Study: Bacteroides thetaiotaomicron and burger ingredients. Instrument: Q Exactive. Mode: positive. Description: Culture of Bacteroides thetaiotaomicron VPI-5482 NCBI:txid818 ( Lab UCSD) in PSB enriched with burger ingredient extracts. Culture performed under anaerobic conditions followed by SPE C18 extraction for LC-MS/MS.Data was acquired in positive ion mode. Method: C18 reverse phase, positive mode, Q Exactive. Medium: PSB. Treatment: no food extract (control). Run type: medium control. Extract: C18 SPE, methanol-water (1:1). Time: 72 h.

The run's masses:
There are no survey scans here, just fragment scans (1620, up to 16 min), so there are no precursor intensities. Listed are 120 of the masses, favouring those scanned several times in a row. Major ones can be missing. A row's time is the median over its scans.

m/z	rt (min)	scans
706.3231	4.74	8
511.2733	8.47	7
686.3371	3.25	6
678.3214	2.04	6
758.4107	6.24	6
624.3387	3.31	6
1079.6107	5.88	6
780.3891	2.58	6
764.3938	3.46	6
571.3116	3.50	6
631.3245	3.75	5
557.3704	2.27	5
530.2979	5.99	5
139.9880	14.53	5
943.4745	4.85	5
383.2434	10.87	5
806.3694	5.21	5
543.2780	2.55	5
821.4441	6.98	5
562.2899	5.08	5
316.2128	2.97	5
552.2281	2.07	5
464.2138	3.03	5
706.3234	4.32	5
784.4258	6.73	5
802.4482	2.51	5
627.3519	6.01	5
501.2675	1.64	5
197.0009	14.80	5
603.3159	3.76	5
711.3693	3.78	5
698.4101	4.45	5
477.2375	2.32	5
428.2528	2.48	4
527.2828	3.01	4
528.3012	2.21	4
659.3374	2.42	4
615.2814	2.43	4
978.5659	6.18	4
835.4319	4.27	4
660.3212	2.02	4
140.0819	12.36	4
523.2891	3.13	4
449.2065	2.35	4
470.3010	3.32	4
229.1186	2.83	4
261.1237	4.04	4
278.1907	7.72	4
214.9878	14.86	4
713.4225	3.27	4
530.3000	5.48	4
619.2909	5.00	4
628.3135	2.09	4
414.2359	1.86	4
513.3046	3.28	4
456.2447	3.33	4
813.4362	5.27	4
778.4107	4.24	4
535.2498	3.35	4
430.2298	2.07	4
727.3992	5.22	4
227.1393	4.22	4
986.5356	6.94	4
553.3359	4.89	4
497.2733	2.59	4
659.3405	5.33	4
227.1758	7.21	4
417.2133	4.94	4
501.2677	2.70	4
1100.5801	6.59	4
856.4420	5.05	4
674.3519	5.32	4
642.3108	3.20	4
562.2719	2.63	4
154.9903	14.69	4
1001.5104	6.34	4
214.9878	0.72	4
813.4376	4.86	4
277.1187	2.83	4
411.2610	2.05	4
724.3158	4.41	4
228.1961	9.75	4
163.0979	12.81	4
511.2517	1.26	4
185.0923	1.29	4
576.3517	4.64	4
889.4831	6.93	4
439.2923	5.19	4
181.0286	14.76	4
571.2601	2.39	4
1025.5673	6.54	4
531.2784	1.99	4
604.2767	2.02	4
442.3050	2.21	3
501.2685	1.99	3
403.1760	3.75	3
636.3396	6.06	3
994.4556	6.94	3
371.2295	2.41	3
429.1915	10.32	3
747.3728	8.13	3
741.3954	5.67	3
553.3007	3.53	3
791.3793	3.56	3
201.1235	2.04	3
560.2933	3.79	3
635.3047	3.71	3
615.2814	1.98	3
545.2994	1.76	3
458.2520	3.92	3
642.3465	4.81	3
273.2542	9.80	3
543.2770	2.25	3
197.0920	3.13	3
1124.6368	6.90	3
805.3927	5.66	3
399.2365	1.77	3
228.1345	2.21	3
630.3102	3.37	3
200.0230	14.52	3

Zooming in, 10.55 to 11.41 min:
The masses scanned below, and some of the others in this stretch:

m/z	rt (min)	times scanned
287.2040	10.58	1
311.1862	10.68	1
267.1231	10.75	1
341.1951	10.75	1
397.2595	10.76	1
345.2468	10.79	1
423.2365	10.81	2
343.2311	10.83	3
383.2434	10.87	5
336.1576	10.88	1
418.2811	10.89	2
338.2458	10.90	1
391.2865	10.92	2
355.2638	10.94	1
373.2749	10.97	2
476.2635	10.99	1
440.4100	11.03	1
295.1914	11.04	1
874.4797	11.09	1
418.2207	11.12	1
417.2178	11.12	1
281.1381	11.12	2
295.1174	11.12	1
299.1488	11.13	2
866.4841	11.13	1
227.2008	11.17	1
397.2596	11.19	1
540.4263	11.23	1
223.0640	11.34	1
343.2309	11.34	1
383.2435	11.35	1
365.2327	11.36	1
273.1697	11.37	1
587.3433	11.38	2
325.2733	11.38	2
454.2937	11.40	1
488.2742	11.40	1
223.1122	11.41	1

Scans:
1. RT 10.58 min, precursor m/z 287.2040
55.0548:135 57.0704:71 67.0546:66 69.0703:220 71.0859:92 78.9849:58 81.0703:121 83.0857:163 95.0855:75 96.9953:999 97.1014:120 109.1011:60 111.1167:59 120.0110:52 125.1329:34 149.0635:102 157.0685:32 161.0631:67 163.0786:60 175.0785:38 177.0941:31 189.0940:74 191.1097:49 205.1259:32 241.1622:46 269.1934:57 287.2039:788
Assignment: Fragments with one fitting formula: 111.1167 C8H15+, 109.1011 C8H13+, 97.1014 C7H13+, 95.0855 C7H11+, 83.0857 C6H11+, 81.0703 C6H9+, 71.0859 C5H11+, 69.0703 C5H9+, 67.0546 C5H7+, 57.0704 C4H9+, 55.0548 C4H7+.

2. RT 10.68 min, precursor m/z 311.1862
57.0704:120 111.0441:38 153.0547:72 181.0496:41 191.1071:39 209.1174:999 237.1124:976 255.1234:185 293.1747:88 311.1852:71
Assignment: Ion C17H27O5+, likely [M+H]+ of C17H26O5; structure open. (p = 0.88).
Peak assignments: 57.0704: C4H9+; 153.0547: C8H9O3+; 181.0496: C9H9O4+; 209.1174: C12H17O3+; 237.1124: C13H17O4+ (C4H10O lost); 255.1234: C13H19O5+ (C4H8 lost); 293.1747: C17H25O4+ (H2O lost); 311.1852: precursor

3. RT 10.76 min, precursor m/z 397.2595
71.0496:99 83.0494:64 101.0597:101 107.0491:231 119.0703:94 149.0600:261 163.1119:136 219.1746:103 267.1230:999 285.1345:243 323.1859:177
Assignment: Likely CC(C)(C)c1cc(CCC(=O)OCC(CO)(CO)CO)cc(C(C)(C)C)c1O (C22H36O6, [M+H]+). (p = 0.71). Class: Fatty Acyls.
Candidates for C22H36O6 [M+H]+, with the chance of each: CC(C)(C)c1cc(CCC(=O)OCC(CO)(CO)CO)cc(C(C)(C)C)c1O: 71%; CC(C)(C)c1cc(CCC(=O)C(O)C(CO)(CO)CO)cc(C(C)(C)C)c1O: 3%; other: 26%
Peak assignments: 71.0496: C4H7O+; 83.0494: C5H7O+; 101.0597: C5H9O2+; 107.0491: C7H7O+ hydroxybenzyl; 119.0703: C5H11O3+ (piece *CC(CO)(CO)CO); 149.0600: C9H9O2+; 163.1119: C11H15O+; 219.1746: C15H23O+ (piece *Cc1cc(C(C)(C)C)c(O)c(C(C)(C)C)c1); 267.1230: C14H19O5+; 285.1345: C14H21O6+; 323.1859: C18H27O5+ (C4H10O lost)

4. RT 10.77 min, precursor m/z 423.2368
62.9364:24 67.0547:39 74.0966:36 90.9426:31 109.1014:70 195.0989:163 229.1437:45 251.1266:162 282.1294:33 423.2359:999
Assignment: Ion formula probably C21H36NaO7+.
Peak assignments: 67.0547: C5H7+; 109.1014: C8H13+; 195.0989: C9H16NaO3+; 229.1437: C12H21O4+; 251.1266: C12H20NaO4+; 423.2359: precursor

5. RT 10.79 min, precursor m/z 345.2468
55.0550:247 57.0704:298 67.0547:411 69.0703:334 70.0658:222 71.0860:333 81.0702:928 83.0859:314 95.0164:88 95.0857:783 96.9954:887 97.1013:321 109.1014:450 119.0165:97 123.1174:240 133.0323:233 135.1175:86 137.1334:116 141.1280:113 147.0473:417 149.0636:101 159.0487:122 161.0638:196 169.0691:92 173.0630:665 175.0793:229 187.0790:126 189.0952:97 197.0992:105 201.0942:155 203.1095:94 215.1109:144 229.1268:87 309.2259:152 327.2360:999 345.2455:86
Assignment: Neutral losses: H2O to 327.2360, 2 H2O to 309.2259. Fragments with one fitting formula: 141.1280 C9H17O+, 137.1334 C10H17+, 135.1175 C10H15+, 123.1174 C9H15+, 109.1014 C8H13+, 97.1013 C7H13+, 95.0857 C7H11+, 83.0859 C6H11+, 81.0702 C6H9+, 71.0860 C5H11+, 70.0658 C4H8N+, 69.0703 C5H9+, 67.0547 C5H7+, 57.0704 C4H9+, 55.0550 C4H7+.

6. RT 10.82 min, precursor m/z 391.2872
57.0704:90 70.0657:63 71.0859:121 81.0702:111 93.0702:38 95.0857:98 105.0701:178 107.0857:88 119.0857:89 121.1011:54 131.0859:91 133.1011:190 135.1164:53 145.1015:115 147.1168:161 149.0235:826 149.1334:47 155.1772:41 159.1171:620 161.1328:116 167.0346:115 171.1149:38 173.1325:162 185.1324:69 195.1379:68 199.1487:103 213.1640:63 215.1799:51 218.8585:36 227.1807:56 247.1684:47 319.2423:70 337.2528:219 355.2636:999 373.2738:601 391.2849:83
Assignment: Likely cholic acid, CC(CCC(=O)O)C1CCC2C3C(O)CC4CC(O)CCC4(C)C3CC(O)C12C or a close isomer (C24H40O5, [M+H-H2O]+). (p = 0.80). Class: Steroids and steroid derivatives.
Candidates, with the chance of each: cholic acid, CC(CCC(=O)O)C1CCC2C3C(O)CC4CC(O)CCC4(C)C3CC(O)C12C as [M+H-H2O]+: 45%; 3beta-Hydroxy-11-oxo-5beta-cholan-24-oic Acid, CC(CCC(=O)O)C1CCC2C3CCC4CC(O)CCC4(C)C3C(=O)CC12C as [M+H]+: 5%; 3alpha,12beta-Dihydroxy-5beta-chol-9(11)-en-24-oic Acid, CC(CCC(=O)O)C1CCC2C3CCC4CC(O)CCC4(C)C3=CC(O)C12C as [M+H]+: 5%; other: 45%
Peak assignments: 57.0704: C4H9+; 71.0859: C5H11+; 81.0702: C6H9+; 95.0857: C7H11+; 105.0701: C8H9+; 107.0857: C8H11+; 119.0857: C9H11+; 121.1011: C9H13+; 131.0859: C10H11+; 133.1011: C10H13+; 135.1164: C10H15+; 145.1015: C11H13+; 147.1168: C11H15+; 149.0235: C8H5O3+; 149.1334: C11H17+; 159.1171: C12H15+; 161.1328: C12H17+; 167.0346: C8H7O4+; 173.1325: C13H17+; 185.1324: C14H17+; 195.1379: C12H19O2+; 199.1487: C15H19+; 213.1640: C16H21+; 215.1799: C16H23+; 227.1807: C17H23+; 319.2423: C24H31+; 337.2528: C24H33O+ (3 H2O lost); 355.2636: C24H35O2+ (2 H2O lost); 373.2738: C24H37O3+ (H2O lost); 391.2849: precursor

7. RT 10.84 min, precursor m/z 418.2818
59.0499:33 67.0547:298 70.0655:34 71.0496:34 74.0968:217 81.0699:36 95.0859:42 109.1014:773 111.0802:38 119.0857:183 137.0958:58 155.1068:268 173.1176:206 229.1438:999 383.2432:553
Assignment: Ion formula C21H40NO7+; adduct and structure open. (p = 0.99).
Peak assignments: 67.0547: C5H7+; 95.0859: C7H11+; 109.1014: C8H13+; 119.0857: C9H11+; 137.0958: C9H13O+; 155.1068: C9H15O2+; 173.1176: C9H17O3+; 229.1438: C12H21O4+; 383.2432: C21H35O6+ (H2O + NH3 lost)

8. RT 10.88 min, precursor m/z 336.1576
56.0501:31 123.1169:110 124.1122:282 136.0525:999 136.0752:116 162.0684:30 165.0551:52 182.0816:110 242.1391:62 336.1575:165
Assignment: Ion formula probably C15H27ClNO5+. (p = 0.50).
Candidates for C15H26ClNO5 [M+H]+, with the chance of each: CC1(C)CC(OC(=O)CCC(=O)O)CC(C)(C)N1OCCCl (in silico): 15%; other: 85%
Peak assignments: 123.1169: C9H15+; 124.1122: C8H14N+; 136.0525: C5H11ClNO+; 136.0752: C8H10NO+; 165.0551: C9H9O3+; 182.0816: C9H12NO3+; 242.1391: C12H20NO4+ (C3H7ClO lost); 336.1575: precursor

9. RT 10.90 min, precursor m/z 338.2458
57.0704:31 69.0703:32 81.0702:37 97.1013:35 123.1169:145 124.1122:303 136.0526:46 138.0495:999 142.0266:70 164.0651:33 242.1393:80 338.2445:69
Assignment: Fragments with one fitting formula: 124.1122 C8H14N+, 123.1169 C9H15+.

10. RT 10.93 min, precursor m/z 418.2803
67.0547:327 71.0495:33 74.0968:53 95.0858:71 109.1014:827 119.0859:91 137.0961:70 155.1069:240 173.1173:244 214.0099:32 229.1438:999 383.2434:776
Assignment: Ion formula probably C21H40NO7+.
Peak assignments: 67.0547: C5H7+; 95.0858: C7H11+; 109.1014: C8H13+; 119.0859: C9H11+; 137.0961: C9H13O+; 155.1069: C9H15O2+; 173.1173: C9H17O3+; 229.1438: C12H21O4+; 383.2434: C21H35O6+ (H2O + NH3 lost)

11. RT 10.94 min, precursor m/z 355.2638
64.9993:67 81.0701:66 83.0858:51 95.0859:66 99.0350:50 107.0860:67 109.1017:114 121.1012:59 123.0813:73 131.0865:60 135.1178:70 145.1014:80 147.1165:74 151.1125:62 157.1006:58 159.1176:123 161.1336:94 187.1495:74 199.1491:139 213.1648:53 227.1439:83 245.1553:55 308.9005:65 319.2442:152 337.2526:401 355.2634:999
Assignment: Likely 3a,7k-chenodeoxy-cholic-acid, CC(CCC(=O)O)C1CCC2C3C(=O)CC4CC(O)CCC4(C)C3CCC12C or a close isomer (C24H38O4, [M+H-2H2O]+). (p = 0.82). Class: Steroids and steroid derivatives.
Candidates for C24H38O4 [M+H-2H2O]+, with the chance of each: 3a,7k-chenodeoxy-cholic-acid, CC(CCC(=O)O)C1CCC2C3C(=O)CC4CC(O)CCC4(C)C3CCC12C: 34%; 12alpha-hydroxy-3-oxo-5beta-cholan-24-oate, CC(CCC(=O)O)C1CCC2C3CCC4CC(=O)CCC4(C)C3CC(O)C12C: 7%; 3beta-Hydroxy-11-oxo-5beta-cholan-24-oic Acid, CC(CCC(=O)O)C1CCC2C3CCC4CC(O)CCC4(C)C3C(=O)CC12C: 4%; CC(CCC(=O)O)C1CCC2C3CC(=O)C4CC(O)CCC4(C)C3CCC12C: 4%; other: 51%
Peak assignments: 81.0701: C6H9+; 83.0858: C6H11+; 95.0859: C7H11+; 107.0860: C8H11+; 109.1017: C8H13+; 121.1012: C9H13+; 123.0813: C8H11O+; 131.0865: C10H11+; 135.1178: C10H15+; 145.1014: C11H13+; 147.1165: C11H15+; 151.1125: C10H15O+; 157.1006: C12H13+; 159.1176: C12H15+; 161.1336: C12H17+; 199.1491: C15H19+; 213.1648: C16H21+; 227.1439: C16H19O+; 337.2526: C24H33O+ (H2O lost); 355.2634: precursor

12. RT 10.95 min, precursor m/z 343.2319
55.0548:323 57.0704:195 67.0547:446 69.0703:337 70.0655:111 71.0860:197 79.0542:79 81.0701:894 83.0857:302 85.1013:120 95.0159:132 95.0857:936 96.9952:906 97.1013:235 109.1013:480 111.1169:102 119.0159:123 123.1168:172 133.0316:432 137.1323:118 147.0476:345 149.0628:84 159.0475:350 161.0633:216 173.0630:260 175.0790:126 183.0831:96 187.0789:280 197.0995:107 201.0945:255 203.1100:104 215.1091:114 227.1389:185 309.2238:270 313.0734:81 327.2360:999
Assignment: Fragments with one fitting formula: 137.1323 C10H17+, 123.1168 C9H15+, 111.1169 C8H15+, 109.1013 C8H13+, 97.1013 C7H13+, 95.0857 C7H11+, 85.1013 C6H13+, 83.0857 C6H11+, 81.0701 C6H9+, 79.0542 C6H7+, 71.0860 C5H11+, 70.0655 C4H8N+, 69.0703 C5H9+, 67.0547 C5H7+, 57.0704 C4H9+, 55.0548 C4H7+.

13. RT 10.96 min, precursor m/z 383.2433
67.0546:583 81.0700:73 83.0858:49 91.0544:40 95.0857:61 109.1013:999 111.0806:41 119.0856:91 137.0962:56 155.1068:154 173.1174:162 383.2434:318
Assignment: Ion formula probably C21H35O6+. This scan alone may not settle the call. (p = 0.88).
Peak assignments: 67.0546: C5H7+; 81.0700: C6H9+; 83.0858: C6H11+; 95.0857: C7H11+; 109.1013: C8H13+; 111.0806: C7H11O+; 119.0856: C9H11+; 137.0962: C9H13O+; 155.1068: C9H15O2+; 173.1174: C9H17O3+; 383.2434: precursor

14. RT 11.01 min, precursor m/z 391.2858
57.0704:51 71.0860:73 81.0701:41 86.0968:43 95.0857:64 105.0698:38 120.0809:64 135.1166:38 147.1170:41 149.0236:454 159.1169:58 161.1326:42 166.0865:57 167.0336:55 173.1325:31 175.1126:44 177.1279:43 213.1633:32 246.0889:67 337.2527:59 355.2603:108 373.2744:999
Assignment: Ion formula probably C24H39O4+. (p = 0.74).
Peak assignments: 57.0704: C4H9+; 71.0860: C5H11+; 81.0701: C6H9+; 95.0857: C7H11+; 147.1170: C11H15+; 149.0236: C8H5O3+; 159.1169: C12H15+; 161.1326: C12H17+; 167.0336: C8H7O4+; 175.1126: C12H15O+; 177.1279: C12H17O+; 337.2527: C24H33O+ (3 H2O lost); 373.2744: C24H37O3+ (H2O lost)

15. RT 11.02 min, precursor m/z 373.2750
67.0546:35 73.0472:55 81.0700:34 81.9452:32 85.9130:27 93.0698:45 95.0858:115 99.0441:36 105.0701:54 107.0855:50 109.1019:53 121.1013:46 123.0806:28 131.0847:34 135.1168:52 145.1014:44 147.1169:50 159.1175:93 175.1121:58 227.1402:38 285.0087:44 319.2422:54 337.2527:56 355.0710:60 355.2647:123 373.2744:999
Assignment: Appears at about the same time as scan 6, and the two masses fit one molecule, C24H40O5, as [M+H-H2O]+ there and [M+H-2H2O]+ here. So this ion is probably C24H37O3+.
Candidates, with the chance of each: CC12CCC(O)CC1=CC(=O)C1C2CCC2(C)C(C3CCCCO3)CCC12 as [M+H]+: 8%; CC(CCC(=O)O)C1CCC2C3CC(=O)C4CC=CCC4(C)C3CCC12C as [M+H]+ (in silico): 5%; CC(CCC(=O)O)C1CCC2C3CC(=O)C4CC(O)CCC4(C)C3CCC12C as [M+H-H2O]+: 5%; other: 82%
Peak assignments: 67.0546: C5H7+; 81.0700: C6H9+; 93.0698: C7H9+; 95.0858: C7H11+; 99.0441: C5H7O2+; 105.0701: C8H9+; 107.0855: C8H11+; 109.1019: C8H13+; 121.1013: C9H13+; 123.0806: C8H11O+; 131.0847: C10H11+; 135.1168: C10H15+; 145.1014: C11H13+; 147.1169: C11H15+; 159.1175: C12H15+; 175.1121: C12H15O+; 319.2422: C24H31+ (3 H2O lost); 337.2527: C24H33O+ (2 H2O lost); 355.2647: C24H35O2+ (H2O lost); 373.2744: precursor

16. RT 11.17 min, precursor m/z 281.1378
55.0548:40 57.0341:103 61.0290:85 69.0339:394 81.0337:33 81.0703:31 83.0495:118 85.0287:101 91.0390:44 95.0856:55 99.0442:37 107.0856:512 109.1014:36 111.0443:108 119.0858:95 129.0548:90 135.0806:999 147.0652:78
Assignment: Ion formula C15H21O5+; adduct and structure open. (p = 1.00).
Candidates for C15H22O6 [M+H-H2O]+, with the chance of each: Cc1ccc(C2OC(CO)C(O)C(C(O)CO)O2)cc1C: 27%; Cc1ccc(C2OCC(O)C(C(O)C(O)CO)O2)cc1C: 9%; Cc1ccc(C2OCC(O)C(C(O)C(O)CO)O2)c(C)c1: 7%; other: 57%
Peak assignments: 57.0341: C3H5O+; 61.0290: C2H5O2+; 69.0339: C4H5O+; 83.0495: C5H7O+; 85.0287: C4H5O2+; 91.0390: C3H7O3+; 95.0856: C7H11+; 107.0856: C8H11+; 111.0443: C6H7O2+; 119.0858: C9H11+; 129.0548: C6H9O3+; 135.0806: C9H11O+; 147.0652: C6H11O4+

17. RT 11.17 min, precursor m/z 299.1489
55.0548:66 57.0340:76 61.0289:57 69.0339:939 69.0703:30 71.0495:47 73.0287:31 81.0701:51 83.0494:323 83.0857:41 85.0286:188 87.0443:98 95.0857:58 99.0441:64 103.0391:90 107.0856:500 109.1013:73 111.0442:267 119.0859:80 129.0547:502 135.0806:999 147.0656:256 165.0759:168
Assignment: Ion C15H23O6+, likely [M+H]+ of C15H22O6; structure open. (p = 0.98).
Candidates for C15H22O6 [M+H]+, with the chance of each: Cc1ccc(C2OCC(O)C(C(O)C(O)CO)O2)cc1C: 14%; Cc1ccc(C2OC(CO)C(O)C(C(O)CO)O2)cc1C: 11%; Cc1ccc(C2OCC(O)C(C(O)C(O)CO)O2)c(C)c1: 5%; other: 70%
Peak assignments: 55.0548: C4H7+; 57.0340: C3H5O+; 61.0289: C2H5O2+; 69.0339: C4H5O+; 71.0495: C4H7O+; 81.0701: C6H9+; 83.0494: C5H7O+; 83.0857: C6H11+; 85.0286: C4H5O2+; 87.0443: C4H7O2+; 95.0857: C7H11+; 99.0441: C5H7O2+; 103.0391: C4H7O3+; 107.0856: C8H11+; 109.1013: C8H13+; 111.0442: C6H7O2+; 119.0859: C9H11+; 129.0547: C6H9O3+; 135.0806: C9H11O+; 147.0656: C6H11O4+; 165.0759: C6H13O5+

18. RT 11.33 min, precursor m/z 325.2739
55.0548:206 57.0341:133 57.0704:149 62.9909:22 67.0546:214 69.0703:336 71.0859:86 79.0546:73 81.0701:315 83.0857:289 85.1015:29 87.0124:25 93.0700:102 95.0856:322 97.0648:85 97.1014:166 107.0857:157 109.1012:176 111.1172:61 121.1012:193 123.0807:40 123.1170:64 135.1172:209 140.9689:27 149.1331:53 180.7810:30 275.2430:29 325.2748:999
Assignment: Ion formula C20H37O3+; adduct and structure open. (p = 1.00). Class: Glycerolipids.
Peak assignments: 55.0548: C4H7+; 57.0341: C3H5O+; 57.0704: C4H9+; 67.0546: C5H7+; 69.0703: C5H9+; 71.0859: C5H11+; 79.0546: C6H7+; 81.0701: C6H9+; 83.0857: C6H11+; 85.1015: C6H13+; 93.0700: C7H9+; 95.0856: C7H11+; 97.0648: C6H9O+; 97.1014: C7H13+; 107.0857: C8H11+; 109.1012: C8H13+; 111.1172: C8H15+; 121.1012: C9H13+; 123.0807: C8H11O+; 123.1170: C9H15+; 135.1172: C10H15+; 149.1331: C11H17+; 325.2748: precursor

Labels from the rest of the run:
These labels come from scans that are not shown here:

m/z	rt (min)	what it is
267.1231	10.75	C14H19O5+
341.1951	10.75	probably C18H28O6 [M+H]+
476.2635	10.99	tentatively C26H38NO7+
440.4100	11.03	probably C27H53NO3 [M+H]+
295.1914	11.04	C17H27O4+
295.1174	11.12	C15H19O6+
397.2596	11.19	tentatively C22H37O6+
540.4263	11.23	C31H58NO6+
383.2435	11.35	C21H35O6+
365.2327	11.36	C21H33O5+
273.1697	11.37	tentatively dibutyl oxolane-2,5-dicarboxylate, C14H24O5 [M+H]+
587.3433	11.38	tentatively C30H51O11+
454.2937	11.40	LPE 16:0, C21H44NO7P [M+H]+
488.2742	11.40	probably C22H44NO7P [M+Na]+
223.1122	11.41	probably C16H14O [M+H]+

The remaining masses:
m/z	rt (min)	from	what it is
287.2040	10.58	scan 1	unlabelled
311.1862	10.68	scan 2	probably C17H26O5 [M+H]+
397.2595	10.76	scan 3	likely CC(C)(C)c1cc(CCC(=O)OCC(CO)(CO)CO)cc(C(C)(C)C)c1O, C22H36O6 [M+H]+, usually a lab contaminant
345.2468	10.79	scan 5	unlabelled
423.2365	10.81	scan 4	tentatively C21H36NaO7+
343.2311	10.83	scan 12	unlabelled
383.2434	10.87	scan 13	tentatively C21H35O6+
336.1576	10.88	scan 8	tentatively C15H27ClNO5+
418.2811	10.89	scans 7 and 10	C21H40NO7+
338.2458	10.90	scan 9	unlabelled
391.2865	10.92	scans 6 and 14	likely cholic acid or an isomer, C24H40O5 [M+H-H2O]+
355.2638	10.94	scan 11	likely 3a,7k-chenodeoxy-cholic-acid or an isomer, C24H38O4 [M+H-2H2O]+
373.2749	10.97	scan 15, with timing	probably [M+H-H2O]+ of the molecule that gives 355.2638 (likely 3a,7k-chenodeoxy-cholic-acid or an isomer)
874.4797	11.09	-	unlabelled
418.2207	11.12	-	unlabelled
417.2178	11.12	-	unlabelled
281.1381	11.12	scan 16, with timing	probably [M+H-H2O]+ of the molecule that gives 299.1488 (C15H22O6)
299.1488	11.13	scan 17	probably C15H22O6 [M+H]+
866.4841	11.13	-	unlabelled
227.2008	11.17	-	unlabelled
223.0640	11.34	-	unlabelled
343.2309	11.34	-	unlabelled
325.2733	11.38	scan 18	C20H37O3+

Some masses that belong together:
- At 10.94 min, 2 masses probably come from one molecule, likely 3a,7k-chenodeoxy-cholic-acid or an isomer (C24H38O4): 355.2638 [M+H-2H2O]+ and 373.2749 [M+H-H2O]+.
- At 11.13 min, 2 masses probably come from one molecule, C15H22O6: 299.1488 [M+H]+ and 281.1381 [M+H-H2O]+.